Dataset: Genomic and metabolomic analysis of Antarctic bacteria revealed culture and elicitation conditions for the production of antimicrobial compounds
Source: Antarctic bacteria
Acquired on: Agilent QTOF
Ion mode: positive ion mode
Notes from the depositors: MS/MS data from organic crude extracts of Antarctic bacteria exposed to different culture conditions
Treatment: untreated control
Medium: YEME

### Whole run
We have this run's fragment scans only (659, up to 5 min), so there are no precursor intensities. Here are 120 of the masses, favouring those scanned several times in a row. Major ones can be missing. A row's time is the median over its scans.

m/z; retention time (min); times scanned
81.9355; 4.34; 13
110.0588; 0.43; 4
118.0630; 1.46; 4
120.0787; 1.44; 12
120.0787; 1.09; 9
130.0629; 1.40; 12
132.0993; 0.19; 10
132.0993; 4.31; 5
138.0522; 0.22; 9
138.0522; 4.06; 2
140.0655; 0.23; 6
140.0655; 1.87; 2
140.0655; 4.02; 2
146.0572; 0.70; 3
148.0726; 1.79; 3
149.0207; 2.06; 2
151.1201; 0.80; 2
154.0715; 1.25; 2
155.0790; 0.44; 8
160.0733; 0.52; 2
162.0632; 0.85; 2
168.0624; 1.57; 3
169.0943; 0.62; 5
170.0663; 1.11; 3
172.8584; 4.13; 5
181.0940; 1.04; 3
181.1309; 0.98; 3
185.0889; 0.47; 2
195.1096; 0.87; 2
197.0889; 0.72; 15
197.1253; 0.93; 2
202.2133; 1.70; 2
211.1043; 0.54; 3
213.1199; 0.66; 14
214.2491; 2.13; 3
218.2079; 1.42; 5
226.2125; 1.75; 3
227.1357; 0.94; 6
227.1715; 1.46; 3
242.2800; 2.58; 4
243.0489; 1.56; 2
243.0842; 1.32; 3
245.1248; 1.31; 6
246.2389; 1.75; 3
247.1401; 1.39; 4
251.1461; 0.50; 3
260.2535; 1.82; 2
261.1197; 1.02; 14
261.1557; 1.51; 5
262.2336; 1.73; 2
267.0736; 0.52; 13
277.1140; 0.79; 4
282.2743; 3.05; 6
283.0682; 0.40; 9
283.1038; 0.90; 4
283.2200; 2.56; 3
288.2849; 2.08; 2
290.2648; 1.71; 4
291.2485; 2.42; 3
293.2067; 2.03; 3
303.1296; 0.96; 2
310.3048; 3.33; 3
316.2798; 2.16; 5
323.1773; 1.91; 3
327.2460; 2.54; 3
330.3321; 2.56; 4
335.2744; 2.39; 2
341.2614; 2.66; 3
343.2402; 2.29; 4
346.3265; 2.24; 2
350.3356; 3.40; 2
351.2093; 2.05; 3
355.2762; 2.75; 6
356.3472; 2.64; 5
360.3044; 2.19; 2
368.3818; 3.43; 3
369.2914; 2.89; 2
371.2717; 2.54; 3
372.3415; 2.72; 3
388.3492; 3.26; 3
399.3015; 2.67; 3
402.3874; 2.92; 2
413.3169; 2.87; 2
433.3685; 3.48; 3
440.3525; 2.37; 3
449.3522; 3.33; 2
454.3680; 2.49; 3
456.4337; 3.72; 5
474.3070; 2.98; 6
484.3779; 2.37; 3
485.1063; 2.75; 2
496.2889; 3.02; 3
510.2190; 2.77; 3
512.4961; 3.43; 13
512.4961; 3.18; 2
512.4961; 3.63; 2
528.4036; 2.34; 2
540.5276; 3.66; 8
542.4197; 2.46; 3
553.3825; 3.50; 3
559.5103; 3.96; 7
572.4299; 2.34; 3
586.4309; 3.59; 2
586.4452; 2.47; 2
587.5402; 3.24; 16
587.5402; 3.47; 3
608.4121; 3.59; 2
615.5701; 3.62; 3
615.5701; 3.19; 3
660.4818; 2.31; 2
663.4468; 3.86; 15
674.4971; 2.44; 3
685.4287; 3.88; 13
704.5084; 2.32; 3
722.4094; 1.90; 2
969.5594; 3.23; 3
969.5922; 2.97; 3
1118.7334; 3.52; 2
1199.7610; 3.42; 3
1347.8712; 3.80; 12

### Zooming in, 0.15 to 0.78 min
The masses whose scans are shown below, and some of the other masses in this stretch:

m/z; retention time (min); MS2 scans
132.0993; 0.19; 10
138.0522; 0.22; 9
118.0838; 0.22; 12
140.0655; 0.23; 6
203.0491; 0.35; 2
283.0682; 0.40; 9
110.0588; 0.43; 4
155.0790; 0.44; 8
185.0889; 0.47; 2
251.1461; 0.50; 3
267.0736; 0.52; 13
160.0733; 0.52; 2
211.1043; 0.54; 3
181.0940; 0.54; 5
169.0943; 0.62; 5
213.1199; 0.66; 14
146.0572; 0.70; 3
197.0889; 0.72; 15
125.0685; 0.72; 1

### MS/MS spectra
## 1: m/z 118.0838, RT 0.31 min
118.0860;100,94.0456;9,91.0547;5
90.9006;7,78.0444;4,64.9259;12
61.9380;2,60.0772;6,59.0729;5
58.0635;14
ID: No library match. No confident formula. Precursor loses C2H4O2 to 58.0635. Low-mass fragments fit 58.0635 C3H8N+.

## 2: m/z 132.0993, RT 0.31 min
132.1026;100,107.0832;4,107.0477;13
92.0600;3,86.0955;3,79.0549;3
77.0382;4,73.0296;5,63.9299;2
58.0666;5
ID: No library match. No confident formula. Low-mass fragments fit 86.0955 C5H12N+.

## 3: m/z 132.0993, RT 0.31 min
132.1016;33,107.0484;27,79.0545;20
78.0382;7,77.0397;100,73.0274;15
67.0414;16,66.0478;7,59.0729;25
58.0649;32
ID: Ion C6H14NO2+, likely [M+H]+ of C6H13NO2; structure open.

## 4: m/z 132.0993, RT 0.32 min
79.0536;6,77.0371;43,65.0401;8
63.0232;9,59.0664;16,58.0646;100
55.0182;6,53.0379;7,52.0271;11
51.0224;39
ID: Ion C6H14NO2+, likely [M+H]+ of C6H13NO2; structure open. Confidence 0.86.
Assigned peaks:
- 79.0536 = C6H7+ loss of 2 H2O + NH3
- 63.0232 = C5H3+
- 58.0646 = C3H8N+ loss of C3H6O2
- 55.0182 = C3H3O+
- 53.0379 = C4H5+
- 51.0224 = C4H3+
Possible structures for C6H13NO2 [M+H]+ (probability):
- Alanine betaine, CC(C(=O)[O-])[N+](C)(C)C, p=10%
- something else, p=90%

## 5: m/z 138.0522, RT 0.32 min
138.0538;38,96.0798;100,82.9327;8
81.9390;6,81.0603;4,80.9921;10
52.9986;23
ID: Ion formula probably C7H8NO2+. Much of the strong signal is not assigned to this ion.

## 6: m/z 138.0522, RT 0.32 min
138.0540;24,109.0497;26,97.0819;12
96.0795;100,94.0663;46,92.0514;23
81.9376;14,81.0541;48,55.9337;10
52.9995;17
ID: Ion formula probably C5H9NNaO2+. This scan alone may not settle the call. Much of the strong signal is not assigned to this ion.

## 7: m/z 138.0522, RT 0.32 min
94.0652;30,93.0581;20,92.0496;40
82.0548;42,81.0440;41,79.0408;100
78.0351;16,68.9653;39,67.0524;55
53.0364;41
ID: Ion formula probably C5H9NNaO2+. This scan alone may not settle the call. Confidence 0.69.
Assigned peaks:
- 78.0351 = C5H4N+

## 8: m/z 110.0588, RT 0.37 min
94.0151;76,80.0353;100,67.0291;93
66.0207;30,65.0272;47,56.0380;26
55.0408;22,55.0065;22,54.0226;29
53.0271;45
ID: Ion formula probably C6H8NO+. This scan alone may not settle the call. Much of the strong signal is not assigned to this ion.

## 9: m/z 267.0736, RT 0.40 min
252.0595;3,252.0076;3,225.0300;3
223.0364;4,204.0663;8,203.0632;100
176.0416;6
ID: Ion formula probably C10H16N2NaO3S+. This scan alone may not settle the call.

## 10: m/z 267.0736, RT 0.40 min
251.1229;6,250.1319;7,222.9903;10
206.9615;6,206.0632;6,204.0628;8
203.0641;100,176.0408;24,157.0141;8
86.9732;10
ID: Ion formula probably C10H16N2NaO3S+. This scan alone may not settle the call.

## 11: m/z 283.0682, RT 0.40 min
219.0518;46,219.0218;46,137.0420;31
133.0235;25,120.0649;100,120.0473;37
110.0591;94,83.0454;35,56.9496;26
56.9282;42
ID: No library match. No confident formula. Precursor loses CH2O2 + H2O to 219.0518. Low-mass fragments fit 120.0649 C4H10NO3+.

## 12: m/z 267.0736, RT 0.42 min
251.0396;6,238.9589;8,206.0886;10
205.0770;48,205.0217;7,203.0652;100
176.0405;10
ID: Ion formula probably C10H16N2NaO3S+. This scan alone may not settle the call. Confidence 0.59.
Assigned peaks:
- 205.0770 = C9H14N2NaS+ loss of CH2O3
- 203.0652 = C10H12NaO3+ loss of H4N2S
Possible structures for C10H16N2O3S [M+Na]+ (probability):
- Cyclo(L-Pro-OMet), C[S+]([O-])CCC1NC(=O)C2CCCN2C1=O, p=22%
- something else, p=78%

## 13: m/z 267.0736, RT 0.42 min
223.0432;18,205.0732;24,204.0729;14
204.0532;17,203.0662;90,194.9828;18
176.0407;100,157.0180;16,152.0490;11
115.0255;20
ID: Ion formula probably C10H16N2NaO3S+. This scan alone may not settle the call. Confidence 0.62.
Assigned peaks:
- 203.0662 = C10H12NaO3+ loss of H4N2S
- 194.9828 = C5H4N2NaO3S+ loss of C5H12
- 152.0490 = C6H11NNaS+
- 115.0255 = C5H4N2Na+
Possible structures for C10H16N2O3S [M+Na]+ (probability):
- Cyclo(L-Pro-OMet), C[S+]([O-])CCC1NC(=O)C2CCCN2C1=O, p=22%
- something else, p=78%

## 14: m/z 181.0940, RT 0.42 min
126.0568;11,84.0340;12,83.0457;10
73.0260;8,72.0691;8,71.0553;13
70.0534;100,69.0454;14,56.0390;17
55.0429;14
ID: Ion formula probably C5H9N8+. Confidence 0.58.
Possible structures for C5H8N8 [M+H]+ (probability):
- 5-[3-(2H-tetrazol-5-yl)propyl]-2H-tetrazole, C(Cc1nn[nH]n1)Cc1nn[nH]n1, p=43%
- something else, p=57%

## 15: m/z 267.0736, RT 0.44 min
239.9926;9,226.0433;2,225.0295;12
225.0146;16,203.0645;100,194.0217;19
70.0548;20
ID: Ion formula probably C10H16N2NaO3S+. This scan alone may not settle the call.

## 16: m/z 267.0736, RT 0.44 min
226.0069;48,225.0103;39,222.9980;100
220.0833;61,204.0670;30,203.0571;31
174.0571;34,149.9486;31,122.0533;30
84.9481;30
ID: Ion formula probably C10H16N2NaO3S+. This scan alone may not settle the call. Much of the strong signal is not assigned to this ion.

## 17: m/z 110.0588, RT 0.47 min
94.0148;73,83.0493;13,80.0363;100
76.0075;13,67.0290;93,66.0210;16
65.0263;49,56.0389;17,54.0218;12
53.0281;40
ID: Composition C6H8NO+; not identified further. This scan alone may not settle the call. Much of the strong signal is not assigned to this ion.

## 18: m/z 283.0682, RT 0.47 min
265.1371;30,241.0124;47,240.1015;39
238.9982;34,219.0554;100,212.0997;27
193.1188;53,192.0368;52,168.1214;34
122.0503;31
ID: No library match. No confident formula.

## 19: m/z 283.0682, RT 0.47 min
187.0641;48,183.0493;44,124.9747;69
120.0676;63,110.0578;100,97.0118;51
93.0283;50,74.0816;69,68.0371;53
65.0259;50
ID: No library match. No confident formula.

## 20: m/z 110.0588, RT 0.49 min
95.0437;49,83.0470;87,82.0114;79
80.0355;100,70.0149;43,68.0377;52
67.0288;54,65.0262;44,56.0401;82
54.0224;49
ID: Composition C6H8NO+; not identified further. This scan alone may not settle the call. Much of the strong signal is not assigned to this ion.

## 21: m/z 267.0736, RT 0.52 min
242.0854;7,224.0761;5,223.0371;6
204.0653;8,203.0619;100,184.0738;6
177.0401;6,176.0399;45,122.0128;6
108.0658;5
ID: Ion formula probably C10H16N2NaO3S+. This scan alone may not settle the call. Confidence 0.63.
Assigned peaks:
- 223.0371 = C9H12NaO3S+ loss of CH4N2
- 203.0619 = C9H12N2NaS+ loss of CH2O2 + H2O
- 108.0658 = C3H10NO3+
Possible structures for C10H16N2O3S [M+Na]+ (probability):
- Cyclo(L-Pro-OMet), C[S+]([O-])CCC1NC(=O)C2CCCN2C1=O, p=22%
- something else, p=78%

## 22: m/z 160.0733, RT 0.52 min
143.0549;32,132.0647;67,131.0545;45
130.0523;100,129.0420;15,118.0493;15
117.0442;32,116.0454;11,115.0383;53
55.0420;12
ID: Ion formula probably C8H11NNaO+. Another ion of the same compound would help confirm this.

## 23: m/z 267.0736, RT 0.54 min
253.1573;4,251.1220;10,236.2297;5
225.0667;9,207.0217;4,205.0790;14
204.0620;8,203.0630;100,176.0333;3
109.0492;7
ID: Ion formula probably C10H16N2NaO3S+. This scan alone may not settle the call.

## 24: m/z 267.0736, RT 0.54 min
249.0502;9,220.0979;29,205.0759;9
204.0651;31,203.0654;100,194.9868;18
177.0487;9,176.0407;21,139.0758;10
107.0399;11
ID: Ion formula probably C10H16N2NaO3S+. This scan alone may not settle the call. Confidence 0.63.
Assigned peaks:
- 205.0759 = C9H14N2NaS+ loss of CH2O3
- 203.0654 = C10H12NaO3+ loss of H4N2S
- 177.0487 = C9H9N2S+
- 139.0758 = C8H11O2+
Possible structures for C10H16N2O3S [M+Na]+ (probability):
- Cyclo(L-Pro-OMet), C[S+]([O-])CCC1NC(=O)C2CCCN2C1=O, p=22%
- something else, p=78%

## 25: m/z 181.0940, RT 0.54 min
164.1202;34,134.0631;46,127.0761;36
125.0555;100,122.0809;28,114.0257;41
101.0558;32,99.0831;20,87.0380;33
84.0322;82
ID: Ion formula probably C7H14N2NaO2+. Another ion of the same compound would help confirm this. Confidence 0.62.
Assigned peaks:
- 127.0761 = C7H11O2+ loss of H3N2Na
- 125.0555 = C5H10NaO2+ loss of C2H4N2

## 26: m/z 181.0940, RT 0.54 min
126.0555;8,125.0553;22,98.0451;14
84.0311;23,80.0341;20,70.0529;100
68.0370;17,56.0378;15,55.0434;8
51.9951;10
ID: Ion formula probably C5H9N8+. Confidence 0.56.
Possible structures for C5H8N8 [M+H]+ (probability):
- 5-[3-(2H-tetrazol-5-yl)propyl]-2H-tetrazole, C(Cc1nn[nH]n1)Cc1nn[nH]n1, p=39%
- something else, p=61%

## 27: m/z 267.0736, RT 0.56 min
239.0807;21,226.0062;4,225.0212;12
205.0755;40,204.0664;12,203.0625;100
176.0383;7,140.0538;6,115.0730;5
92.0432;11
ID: Ion formula probably C10H16N2NaO3S+. This scan alone may not settle the call. Confidence 0.62.
Assigned peaks:
- 239.0807 = C9H16N2NaO2S+ loss of CO
- 205.0755 = C9H14N2NaS+ loss of CH2O3
- 203.0625 = C9H12N2NaS+ loss of CH2O2 + H2O
- 176.0383 = C6H10NO3S+ loss of C4H6NNa
- 140.0538 = C7H10NS+
Possible structures for C10H16N2O3S [M+Na]+ (probability):
- Cyclo(L-Pro-OMet), C[S+]([O-])CCC1NC(=O)C2CCCN2C1=O, p=22%
- something else, p=78%

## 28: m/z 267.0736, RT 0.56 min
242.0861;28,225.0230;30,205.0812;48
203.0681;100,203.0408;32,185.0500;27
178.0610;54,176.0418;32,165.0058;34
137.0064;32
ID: Ion formula probably C10H16N2NaO3S+. This scan alone may not settle the call. Confidence 0.62.
Assigned peaks:
- 205.0812 = C10H14NaO3+ loss of H2N2S
- 203.0681 = C10H12NaO3+ loss of H4N2S
- 137.0064 = C7H5OS+
Possible structures for C10H16N2O3S [M+Na]+ (probability):
- Cyclo(L-Pro-OMet), C[S+]([O-])CCC1NC(=O)C2CCCN2C1=O, p=22%
- something else, p=78%

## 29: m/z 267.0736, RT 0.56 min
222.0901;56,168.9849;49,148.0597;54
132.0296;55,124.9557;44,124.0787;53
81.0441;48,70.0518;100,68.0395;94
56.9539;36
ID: Ion formula probably C10H16N2NaO3S+. This scan alone may not settle the call.

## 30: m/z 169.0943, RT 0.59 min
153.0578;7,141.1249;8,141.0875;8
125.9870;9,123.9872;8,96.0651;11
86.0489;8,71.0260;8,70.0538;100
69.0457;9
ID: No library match. No confident formula.

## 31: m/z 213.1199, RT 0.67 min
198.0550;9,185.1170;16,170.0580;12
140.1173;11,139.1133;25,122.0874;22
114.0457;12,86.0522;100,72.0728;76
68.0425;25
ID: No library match. No confident formula.

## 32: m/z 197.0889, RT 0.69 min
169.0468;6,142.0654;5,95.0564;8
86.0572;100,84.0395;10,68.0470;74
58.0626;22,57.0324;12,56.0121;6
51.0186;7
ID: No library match. No confident formula. Precursor loses C5H7NO3 to 68.0470. Low-mass fragments fit 57.0324 C3H5O+, 56.0121 C2H2NO+.

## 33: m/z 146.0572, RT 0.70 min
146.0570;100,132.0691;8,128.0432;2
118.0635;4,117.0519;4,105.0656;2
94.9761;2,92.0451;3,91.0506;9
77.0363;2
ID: Composition C7H9NNaO+; not identified further. This scan alone may not settle the call.

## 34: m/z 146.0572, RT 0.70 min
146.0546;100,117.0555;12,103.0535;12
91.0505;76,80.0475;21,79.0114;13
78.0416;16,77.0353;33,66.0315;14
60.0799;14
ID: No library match. No confident formula.

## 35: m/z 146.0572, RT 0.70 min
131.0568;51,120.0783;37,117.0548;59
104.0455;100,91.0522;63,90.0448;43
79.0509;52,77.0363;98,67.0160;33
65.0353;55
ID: Ion formula probably C7H9NNaO+. Confidence 0.66.
Assigned peaks:
- 104.0455 = C5H7NNa+ loss of C2H2O
Possible structures for C7H9NO [M+Na]+ (probability):
- 2-(Pyridin-2-yl)ethanol, OCCc1ccccn1, p=7%
- o-Anisidine, COc1ccccc1N, p=3%
- something else, p=90%

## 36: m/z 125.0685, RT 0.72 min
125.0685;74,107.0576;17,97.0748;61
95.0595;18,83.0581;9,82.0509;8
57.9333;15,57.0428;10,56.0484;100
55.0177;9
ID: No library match. No confident formula. Precursor loses H2O to 107.0576, CO to 97.0748. Low-mass fragments fit 56.0484 C3H6N+.

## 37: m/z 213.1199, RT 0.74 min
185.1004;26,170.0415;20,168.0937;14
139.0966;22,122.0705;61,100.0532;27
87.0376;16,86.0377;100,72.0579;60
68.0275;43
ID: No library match. No confident formula.

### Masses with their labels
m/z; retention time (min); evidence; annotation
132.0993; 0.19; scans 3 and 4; probably C6H13NO2 [M+H]+
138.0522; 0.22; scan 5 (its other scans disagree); tentatively C7H8NO2+ (the spectrum may be mixed)
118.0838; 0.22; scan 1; unassigned
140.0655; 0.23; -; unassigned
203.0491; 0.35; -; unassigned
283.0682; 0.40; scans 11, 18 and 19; unassigned
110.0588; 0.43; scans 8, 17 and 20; tentatively C6H8NO+ (the spectrum may be mixed)
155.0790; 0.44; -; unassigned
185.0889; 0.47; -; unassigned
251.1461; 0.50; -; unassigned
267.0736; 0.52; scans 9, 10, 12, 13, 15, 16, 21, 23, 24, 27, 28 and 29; tentatively C10H16N2NaO3S+
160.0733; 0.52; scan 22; tentatively C8H11NNaO+
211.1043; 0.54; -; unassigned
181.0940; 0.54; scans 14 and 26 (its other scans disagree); tentatively C5H9N8+
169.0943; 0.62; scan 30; unassigned
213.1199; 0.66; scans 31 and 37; unassigned
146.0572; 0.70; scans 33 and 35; probably C7H9NNaO+
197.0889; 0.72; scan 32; unassigned
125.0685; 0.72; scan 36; unassigned